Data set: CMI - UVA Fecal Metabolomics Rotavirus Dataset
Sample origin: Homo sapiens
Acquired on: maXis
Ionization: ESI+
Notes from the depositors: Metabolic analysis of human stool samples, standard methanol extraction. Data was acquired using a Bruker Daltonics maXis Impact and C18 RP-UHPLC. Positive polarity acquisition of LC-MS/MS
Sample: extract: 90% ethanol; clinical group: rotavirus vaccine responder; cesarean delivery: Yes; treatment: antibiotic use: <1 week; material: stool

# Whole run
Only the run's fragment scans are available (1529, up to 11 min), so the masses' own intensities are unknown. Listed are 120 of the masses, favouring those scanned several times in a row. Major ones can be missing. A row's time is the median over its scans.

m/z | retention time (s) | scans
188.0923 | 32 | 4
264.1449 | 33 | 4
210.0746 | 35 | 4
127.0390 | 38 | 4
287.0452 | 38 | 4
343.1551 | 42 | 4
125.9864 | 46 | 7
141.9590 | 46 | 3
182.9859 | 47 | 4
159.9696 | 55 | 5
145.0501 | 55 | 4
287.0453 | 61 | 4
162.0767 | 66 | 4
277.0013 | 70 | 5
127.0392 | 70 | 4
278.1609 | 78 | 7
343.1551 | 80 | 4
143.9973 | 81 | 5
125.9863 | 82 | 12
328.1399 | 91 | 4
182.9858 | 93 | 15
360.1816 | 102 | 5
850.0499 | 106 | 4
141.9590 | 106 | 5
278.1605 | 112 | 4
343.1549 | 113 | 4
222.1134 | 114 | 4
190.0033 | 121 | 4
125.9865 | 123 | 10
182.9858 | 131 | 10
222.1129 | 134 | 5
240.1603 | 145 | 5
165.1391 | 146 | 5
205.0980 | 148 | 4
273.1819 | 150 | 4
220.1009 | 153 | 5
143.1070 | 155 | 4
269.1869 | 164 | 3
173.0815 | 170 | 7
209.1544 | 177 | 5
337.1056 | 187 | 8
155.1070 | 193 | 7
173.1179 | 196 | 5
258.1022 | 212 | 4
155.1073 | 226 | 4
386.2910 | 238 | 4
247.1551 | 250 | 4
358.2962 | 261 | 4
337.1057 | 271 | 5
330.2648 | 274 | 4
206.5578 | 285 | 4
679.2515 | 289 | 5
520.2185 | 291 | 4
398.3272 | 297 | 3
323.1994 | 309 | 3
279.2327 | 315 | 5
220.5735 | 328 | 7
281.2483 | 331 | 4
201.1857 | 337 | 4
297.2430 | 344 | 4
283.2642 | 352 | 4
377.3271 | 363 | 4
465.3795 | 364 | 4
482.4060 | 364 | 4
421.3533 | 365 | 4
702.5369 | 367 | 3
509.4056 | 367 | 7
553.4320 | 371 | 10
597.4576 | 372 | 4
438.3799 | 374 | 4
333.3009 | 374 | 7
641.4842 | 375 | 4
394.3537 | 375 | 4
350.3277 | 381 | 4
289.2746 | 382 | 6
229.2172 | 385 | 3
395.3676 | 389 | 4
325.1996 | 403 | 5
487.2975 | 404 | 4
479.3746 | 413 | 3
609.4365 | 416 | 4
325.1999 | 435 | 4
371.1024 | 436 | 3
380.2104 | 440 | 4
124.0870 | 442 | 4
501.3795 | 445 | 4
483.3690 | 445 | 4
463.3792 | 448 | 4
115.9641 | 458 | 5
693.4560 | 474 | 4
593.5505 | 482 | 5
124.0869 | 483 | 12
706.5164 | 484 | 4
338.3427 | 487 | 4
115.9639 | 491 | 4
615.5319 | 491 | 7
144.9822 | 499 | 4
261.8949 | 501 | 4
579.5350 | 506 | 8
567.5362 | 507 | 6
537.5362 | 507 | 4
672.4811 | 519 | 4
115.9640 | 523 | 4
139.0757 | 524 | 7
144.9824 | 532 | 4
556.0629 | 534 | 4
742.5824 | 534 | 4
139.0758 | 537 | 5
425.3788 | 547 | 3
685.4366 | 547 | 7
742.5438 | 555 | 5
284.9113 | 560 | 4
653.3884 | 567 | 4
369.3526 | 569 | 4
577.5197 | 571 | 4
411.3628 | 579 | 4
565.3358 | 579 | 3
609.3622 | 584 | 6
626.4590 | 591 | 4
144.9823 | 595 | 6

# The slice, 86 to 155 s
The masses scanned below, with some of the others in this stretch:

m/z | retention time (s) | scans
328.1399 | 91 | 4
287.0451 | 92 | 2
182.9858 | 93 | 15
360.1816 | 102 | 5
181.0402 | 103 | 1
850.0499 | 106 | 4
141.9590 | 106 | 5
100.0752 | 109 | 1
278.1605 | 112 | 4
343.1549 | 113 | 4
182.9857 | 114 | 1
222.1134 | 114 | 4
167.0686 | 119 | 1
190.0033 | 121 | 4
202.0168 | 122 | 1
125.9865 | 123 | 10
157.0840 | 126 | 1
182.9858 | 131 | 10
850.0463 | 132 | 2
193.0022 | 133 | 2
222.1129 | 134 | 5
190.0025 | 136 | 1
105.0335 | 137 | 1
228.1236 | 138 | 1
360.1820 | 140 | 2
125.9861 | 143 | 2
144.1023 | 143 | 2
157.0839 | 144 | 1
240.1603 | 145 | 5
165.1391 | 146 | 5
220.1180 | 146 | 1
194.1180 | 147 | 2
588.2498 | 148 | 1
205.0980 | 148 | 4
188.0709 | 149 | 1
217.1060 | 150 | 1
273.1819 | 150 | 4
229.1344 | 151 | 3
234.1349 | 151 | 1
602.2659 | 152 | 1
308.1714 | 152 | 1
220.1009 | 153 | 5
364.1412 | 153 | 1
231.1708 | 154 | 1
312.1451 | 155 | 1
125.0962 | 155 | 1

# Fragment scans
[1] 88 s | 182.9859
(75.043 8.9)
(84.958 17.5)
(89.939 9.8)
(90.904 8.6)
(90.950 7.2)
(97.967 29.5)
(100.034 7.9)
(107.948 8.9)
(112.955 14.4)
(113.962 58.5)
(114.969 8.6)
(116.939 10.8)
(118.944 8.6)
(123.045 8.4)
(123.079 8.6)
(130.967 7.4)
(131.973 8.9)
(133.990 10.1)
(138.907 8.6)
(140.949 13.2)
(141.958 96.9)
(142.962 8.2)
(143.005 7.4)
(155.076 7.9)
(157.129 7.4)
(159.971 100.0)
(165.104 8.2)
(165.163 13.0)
Reads as inorganic or metal-containing ion. Estimated probability 0.65.

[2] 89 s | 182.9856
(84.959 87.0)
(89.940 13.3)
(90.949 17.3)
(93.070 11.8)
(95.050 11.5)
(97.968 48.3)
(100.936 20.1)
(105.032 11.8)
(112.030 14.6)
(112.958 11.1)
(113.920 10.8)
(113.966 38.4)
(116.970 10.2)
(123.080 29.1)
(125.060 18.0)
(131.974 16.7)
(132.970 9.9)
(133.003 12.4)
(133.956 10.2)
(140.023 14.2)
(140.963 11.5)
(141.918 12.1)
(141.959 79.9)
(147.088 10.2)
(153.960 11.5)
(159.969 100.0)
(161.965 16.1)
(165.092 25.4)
Reads as inorganic or metal-containing ion. Estimated probability 0.65.

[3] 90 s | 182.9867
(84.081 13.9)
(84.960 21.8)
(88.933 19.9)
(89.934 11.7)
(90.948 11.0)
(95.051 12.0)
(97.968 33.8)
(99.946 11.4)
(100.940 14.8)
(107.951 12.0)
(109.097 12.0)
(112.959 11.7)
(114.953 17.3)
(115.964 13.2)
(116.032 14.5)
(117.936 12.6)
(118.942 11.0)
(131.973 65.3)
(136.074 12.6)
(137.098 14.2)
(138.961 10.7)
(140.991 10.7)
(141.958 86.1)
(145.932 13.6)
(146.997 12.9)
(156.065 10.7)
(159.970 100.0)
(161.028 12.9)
Reads as inorganic or metal-containing ion. Estimated probability 0.65.

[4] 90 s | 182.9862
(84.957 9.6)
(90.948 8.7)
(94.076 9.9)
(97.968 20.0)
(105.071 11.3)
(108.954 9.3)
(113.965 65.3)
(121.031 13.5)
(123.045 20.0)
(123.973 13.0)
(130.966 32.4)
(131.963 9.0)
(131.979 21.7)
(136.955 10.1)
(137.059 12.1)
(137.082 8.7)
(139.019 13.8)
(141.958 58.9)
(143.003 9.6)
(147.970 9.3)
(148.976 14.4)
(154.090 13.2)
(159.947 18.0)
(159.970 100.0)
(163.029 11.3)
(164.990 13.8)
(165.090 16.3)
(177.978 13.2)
Reads as inorganic or metal-containing ion. Estimated probability 0.65.

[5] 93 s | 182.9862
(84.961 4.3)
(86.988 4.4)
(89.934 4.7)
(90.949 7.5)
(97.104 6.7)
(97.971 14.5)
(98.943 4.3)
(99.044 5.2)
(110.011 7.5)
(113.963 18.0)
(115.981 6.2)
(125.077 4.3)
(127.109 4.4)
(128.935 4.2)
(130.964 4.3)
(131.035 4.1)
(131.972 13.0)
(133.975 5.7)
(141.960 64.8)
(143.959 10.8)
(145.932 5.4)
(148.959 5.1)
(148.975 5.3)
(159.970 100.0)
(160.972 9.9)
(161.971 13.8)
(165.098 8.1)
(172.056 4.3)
Reads as inorganic or metal-containing ion. Estimated probability 0.80.

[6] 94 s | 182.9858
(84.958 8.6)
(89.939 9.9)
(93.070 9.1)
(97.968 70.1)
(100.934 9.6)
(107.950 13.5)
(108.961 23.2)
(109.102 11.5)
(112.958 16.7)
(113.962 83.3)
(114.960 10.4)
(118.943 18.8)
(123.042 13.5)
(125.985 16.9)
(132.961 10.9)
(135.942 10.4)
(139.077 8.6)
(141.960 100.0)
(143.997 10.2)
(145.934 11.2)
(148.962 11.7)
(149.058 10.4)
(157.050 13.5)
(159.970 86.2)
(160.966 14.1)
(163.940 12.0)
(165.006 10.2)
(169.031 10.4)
Reads as inorganic or metal-containing ion. Estimated probability 0.65.

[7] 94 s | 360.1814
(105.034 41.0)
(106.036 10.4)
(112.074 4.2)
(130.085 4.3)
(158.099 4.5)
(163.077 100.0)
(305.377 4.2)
Composition C20H26NO5+; not identified further. A better scan would help confirm this.

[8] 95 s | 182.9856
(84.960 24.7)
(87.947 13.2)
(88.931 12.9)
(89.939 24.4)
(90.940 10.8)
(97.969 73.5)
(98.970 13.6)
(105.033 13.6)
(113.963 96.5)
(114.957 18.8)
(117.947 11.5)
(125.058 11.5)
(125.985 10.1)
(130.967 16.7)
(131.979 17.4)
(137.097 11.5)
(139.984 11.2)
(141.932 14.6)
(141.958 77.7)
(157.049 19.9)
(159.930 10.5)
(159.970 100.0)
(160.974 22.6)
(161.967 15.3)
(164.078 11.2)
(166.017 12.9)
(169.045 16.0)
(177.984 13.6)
Reads as inorganic or metal-containing ion. Estimated probability 0.65.

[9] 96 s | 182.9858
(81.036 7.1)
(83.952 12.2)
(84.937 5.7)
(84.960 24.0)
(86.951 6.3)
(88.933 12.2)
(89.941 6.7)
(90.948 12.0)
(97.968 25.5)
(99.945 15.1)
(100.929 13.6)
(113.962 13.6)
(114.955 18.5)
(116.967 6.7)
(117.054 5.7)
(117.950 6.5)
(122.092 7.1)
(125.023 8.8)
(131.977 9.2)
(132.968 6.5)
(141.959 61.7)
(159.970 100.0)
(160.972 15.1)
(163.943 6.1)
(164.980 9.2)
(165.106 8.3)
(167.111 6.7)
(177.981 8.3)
Reads as inorganic or metal-containing ion. Estimated probability 0.65.

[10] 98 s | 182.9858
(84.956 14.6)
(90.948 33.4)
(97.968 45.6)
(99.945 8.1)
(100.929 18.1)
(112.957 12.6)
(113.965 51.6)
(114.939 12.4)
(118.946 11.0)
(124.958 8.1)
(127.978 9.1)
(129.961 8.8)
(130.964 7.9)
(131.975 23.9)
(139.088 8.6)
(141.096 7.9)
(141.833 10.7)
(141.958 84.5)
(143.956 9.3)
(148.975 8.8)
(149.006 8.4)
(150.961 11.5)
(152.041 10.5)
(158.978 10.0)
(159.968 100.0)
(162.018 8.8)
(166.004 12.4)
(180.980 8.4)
Reads as inorganic or metal-containing ion. Estimated probability 0.65.

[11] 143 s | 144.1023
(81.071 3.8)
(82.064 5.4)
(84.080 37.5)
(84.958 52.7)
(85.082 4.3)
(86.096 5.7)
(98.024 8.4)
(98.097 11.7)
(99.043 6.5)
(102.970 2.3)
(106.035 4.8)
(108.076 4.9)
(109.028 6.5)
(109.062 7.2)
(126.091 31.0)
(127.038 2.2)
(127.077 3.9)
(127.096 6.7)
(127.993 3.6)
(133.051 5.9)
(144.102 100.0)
Composition C7H14NO2+; not identified further.

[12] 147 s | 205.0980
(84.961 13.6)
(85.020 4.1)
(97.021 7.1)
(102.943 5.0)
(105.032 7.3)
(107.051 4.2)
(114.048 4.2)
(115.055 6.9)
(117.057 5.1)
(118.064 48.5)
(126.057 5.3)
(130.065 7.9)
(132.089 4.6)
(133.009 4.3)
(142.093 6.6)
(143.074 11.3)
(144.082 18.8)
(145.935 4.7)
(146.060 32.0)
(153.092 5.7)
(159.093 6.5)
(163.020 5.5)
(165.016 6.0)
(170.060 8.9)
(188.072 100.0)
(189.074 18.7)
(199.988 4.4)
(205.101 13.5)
Ion C11H13N2O2+, likely [M+H]+ of C11H12N2O2; structure open. Estimated probability 0.90.
Possible structures for C11H12N2O2 [M+H]+ (probability):
  Tryptophan, NC(Cc1c[nH]c2ccccc12)C(=O)O, p=0.25
  2-(1H-indol-3-ylmethylamino)acetic acid, O=C(O)CNCc1c[nH]c2ccccc12, p=0.03
  not listed, p=0.72
Assigned peaks:
  188.072: C11H10NO2+
  170.060: C11H8NO+
  146.060: C9H8NO+
  143.074: C10H9N+•
  130.065: C9H8N+
  115.055: C9H7+

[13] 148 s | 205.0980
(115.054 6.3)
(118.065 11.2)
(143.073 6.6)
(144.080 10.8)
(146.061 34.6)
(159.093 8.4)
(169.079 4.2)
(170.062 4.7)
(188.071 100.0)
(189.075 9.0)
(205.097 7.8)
Ion C11H13N2O2+, likely [M+H]+ of C11H12N2O2; structure open. A better scan would help confirm this. Estimated probability 0.84.
Possible structures for C11H12N2O2 [M+H]+ (probability):
  Tryptophan, NC(Cc1c[nH]c2ccccc12)C(=O)O, p=0.23
  2-(1H-indol-3-ylmethylamino)acetic acid, O=C(O)CNCc1c[nH]c2ccccc12, p=0.03
  not listed, p=0.74
Assigned peaks:
  205.097: C11H13N2O2+ precursor
  188.071: C11H10NO2+
  146.061: C9H8NO+
  118.065: C8H8N+
  115.054: C9H7+

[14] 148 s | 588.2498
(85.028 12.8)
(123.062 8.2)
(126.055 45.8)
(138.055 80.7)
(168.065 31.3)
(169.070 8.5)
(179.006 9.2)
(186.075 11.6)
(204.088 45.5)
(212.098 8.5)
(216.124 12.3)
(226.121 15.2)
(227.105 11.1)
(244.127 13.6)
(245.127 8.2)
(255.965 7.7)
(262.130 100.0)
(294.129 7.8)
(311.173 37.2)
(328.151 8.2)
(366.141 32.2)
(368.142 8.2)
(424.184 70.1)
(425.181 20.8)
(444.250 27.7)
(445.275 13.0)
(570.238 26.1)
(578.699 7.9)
Mass differences fit H2O to 570.238. Small ions: 138.055 C7H8NO2+, 85.028 C4H5O2+. Formula: undetermined. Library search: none.

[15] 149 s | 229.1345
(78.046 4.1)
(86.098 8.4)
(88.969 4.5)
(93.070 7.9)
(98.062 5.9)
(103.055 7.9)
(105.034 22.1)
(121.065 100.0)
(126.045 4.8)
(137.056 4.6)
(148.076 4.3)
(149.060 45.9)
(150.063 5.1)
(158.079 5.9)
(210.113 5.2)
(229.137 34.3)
Ion C14H17N2O+, likely [M+H]+ of C14H16N2O; structure open. Estimated probability 0.83.
Assigned peaks:
  148.076: C9H10NO+
  121.065: C8H9O+
  105.034: C7H5O+
  103.055: C8H7+
  93.070: C7H9+

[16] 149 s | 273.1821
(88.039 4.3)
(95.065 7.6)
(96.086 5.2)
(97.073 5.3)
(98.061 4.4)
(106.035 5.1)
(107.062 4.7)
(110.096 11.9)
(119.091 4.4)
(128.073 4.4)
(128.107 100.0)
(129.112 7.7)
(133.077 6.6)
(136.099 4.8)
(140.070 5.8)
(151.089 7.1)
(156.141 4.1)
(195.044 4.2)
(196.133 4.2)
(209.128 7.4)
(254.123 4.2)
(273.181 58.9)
Ion C13H25N2O4+, likely [M+H]+ of C13H24N2O4; structure open. Estimated probability 0.92. Class: Carboxylic acids and derivatives. A better scan would help confirm this.
Possible structures for C13H24N2O4 [M+H]+ (probability):
  CC1CN(CC(=O)NC(C(=O)O)C(C)C)CC(C)O1, p=0.13
  not listed, p=0.87
Assigned peaks:
  273.181: C13H25N2O4+ precursor
  209.128: C11H17N2O2+
  196.133: C11H18NO2+
  128.107: C7H14NO+
  110.096: C7H12N+
  98.061: C5H8NO+
  88.039: C3H6NO2+

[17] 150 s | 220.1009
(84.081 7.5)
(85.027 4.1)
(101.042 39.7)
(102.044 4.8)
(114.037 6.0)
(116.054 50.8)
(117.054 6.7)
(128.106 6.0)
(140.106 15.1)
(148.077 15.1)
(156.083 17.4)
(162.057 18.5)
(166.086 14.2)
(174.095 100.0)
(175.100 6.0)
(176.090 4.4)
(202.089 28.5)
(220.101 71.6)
Ion C9H18NO3S+, likely [M+H]+ of C9H17NO3S; structure open. A better scan would help confirm this. Estimated probability 0.78.
Assigned peaks:
  220.101: C9H18NO3S+ precursor
  202.089: C9H16NO2S+
  174.095: C8H16NOS+
  166.086: C9H12NO2+
  156.083: C8H14NS+
  117.054: C5H9O3+
  116.054: C5H10NS+
  114.037: C5H8NS+
  101.042: C5H9S+
  84.081: C5H10N+

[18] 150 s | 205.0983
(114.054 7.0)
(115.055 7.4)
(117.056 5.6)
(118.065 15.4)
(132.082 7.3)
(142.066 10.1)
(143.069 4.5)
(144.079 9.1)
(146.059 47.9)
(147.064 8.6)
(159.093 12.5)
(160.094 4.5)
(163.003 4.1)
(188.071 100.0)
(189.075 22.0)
[M+H]+ of C11H12N2O2; best candidate, uncertain: Tryptophan, NC(Cc1c[nH]c2ccccc12)C(=O)O. A better scan would help confirm this. Estimated probability 0.60.
Possible structures for C11H12N2O2 [M+H]+ (probability):
  Tryptophan, NC(Cc1c[nH]c2ccccc12)C(=O)O, p=0.60
  2-(1H-indol-3-ylmethylamino)acetic acid, O=C(O)CNCc1c[nH]c2ccccc12, p=0.16
  not listed, p=0.24
Assigned peaks:
  188.071: C11H10NO2+
  146.059: C9H8NO+
  142.066: C10H8N+
  118.065: C8H8N+
  115.055: C9H7+
  114.054: C5H8NO2+

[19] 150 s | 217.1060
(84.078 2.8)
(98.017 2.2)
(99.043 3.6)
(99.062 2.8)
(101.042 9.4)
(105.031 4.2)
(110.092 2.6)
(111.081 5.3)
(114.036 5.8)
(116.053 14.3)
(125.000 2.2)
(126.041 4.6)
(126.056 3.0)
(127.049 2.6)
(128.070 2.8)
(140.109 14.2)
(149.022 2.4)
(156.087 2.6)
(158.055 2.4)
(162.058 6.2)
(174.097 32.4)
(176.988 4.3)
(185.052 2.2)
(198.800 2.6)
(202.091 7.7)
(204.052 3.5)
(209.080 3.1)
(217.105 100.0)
Mass differences fit C3H9NO2 to 126.041. Formula: undetermined. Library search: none.

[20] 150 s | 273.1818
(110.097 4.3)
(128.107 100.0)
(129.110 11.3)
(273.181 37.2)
Tentative composition C13H25N2O4+. A better scan would help confirm this. Estimated probability 0.69.
Assigned peaks:
  273.181: C13H25N2O4+ precursor
  128.107: C7H14NO+
  110.097: C7H12N+

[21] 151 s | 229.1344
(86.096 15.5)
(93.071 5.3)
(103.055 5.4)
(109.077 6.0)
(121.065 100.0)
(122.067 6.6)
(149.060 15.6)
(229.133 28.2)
Ion C14H17N2O+, likely [M+H]+ of C14H16N2O; structure open. A better scan would help confirm this. Estimated probability 0.78.
Assigned peaks:
  229.133: C14H17N2O+ precursor
  121.065: C8H9O+
  109.077: C6H9N2+
  103.055: C8H7+
  93.071: C7H9+
  86.096: C5H12N+

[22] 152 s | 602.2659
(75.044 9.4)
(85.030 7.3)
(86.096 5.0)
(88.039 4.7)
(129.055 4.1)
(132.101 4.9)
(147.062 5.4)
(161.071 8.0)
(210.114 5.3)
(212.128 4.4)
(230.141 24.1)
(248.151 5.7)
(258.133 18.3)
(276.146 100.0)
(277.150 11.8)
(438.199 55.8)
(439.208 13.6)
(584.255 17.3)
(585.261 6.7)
Ion C24H44NO16+, likely [M+H]+ of C24H43NO16; structure open. Estimated probability 0.78.
Assigned peaks:
  584.255: C24H42NO15+
  438.199: C18H32NO11+
  276.146: C12H22NO6+
  212.128: C11H18NO3+
  129.055: C6H9O3+
  88.039: C3H6NO2+
  86.096: C5H12N+
  75.044: C3H7O2+

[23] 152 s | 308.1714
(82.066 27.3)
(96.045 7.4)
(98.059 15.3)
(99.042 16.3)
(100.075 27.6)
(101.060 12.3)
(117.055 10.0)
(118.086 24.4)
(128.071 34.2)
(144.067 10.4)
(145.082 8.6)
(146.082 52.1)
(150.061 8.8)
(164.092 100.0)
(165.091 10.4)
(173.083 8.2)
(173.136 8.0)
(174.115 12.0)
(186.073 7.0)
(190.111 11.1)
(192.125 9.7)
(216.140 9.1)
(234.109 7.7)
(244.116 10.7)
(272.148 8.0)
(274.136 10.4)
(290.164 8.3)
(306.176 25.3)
Tentative composition C13H26NO7+. Estimated probability 0.60.
Assigned peaks:
  165.091: C10H13O2+
  164.092: C6H14NO4+
  128.071: C6H10NO2+
  118.086: C5H12NO2+
  117.055: C5H9O3+
  101.060: C5H9O2+
  100.075: C5H10NO+
  96.045: C5H6NO+
  82.066: C5H8N+

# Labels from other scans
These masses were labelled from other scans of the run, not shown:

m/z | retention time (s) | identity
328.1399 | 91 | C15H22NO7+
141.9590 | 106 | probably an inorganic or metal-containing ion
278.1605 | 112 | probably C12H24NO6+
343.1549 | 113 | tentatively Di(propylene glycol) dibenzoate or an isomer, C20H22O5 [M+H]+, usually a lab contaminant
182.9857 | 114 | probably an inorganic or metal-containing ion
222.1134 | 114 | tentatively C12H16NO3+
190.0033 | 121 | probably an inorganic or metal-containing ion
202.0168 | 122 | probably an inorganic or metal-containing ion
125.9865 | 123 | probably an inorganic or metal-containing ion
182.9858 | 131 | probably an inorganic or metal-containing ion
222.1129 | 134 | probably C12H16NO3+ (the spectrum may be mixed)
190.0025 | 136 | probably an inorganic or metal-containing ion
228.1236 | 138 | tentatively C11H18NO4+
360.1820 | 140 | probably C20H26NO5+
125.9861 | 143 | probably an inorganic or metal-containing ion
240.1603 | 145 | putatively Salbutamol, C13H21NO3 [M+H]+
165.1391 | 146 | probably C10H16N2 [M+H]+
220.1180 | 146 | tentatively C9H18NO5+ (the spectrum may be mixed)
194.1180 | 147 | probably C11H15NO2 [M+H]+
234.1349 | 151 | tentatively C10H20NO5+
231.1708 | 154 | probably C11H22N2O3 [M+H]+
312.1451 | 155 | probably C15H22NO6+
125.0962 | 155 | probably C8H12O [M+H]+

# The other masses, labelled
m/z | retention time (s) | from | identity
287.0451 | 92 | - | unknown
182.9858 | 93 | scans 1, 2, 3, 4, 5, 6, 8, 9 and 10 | probably an inorganic or metal-containing ion
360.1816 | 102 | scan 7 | probably C20H26NO5+
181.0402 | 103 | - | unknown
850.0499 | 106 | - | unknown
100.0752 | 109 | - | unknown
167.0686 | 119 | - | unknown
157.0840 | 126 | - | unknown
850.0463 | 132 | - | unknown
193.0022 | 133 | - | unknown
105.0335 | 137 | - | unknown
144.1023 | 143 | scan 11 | probably C7H14NO2+
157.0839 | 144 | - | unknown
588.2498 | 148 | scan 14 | unknown
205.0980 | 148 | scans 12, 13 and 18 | tentatively Tryptophan, C11H12N2O2 [M+H]+
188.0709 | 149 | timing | probably [M+H-NH3]+ of the molecule that gives 205.0980 (tentatively Tryptophan)
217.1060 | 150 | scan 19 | unknown
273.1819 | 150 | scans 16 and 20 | probably C13H24N2O4 [M+H]+
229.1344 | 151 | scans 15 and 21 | probably C14H16N2O [M+H]+
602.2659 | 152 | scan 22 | probably C24H43NO16 [M+H]+
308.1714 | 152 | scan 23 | tentatively C13H26NO7+
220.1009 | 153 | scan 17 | probably C9H17NO3S [M+H]+
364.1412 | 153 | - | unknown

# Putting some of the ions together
- At 148 s, 2 masses probably come from one molecule, tentatively Tryptophan (C11H12N2O2): 205.0980 [M+H]+ and 188.0709 [M+H-NH3]+.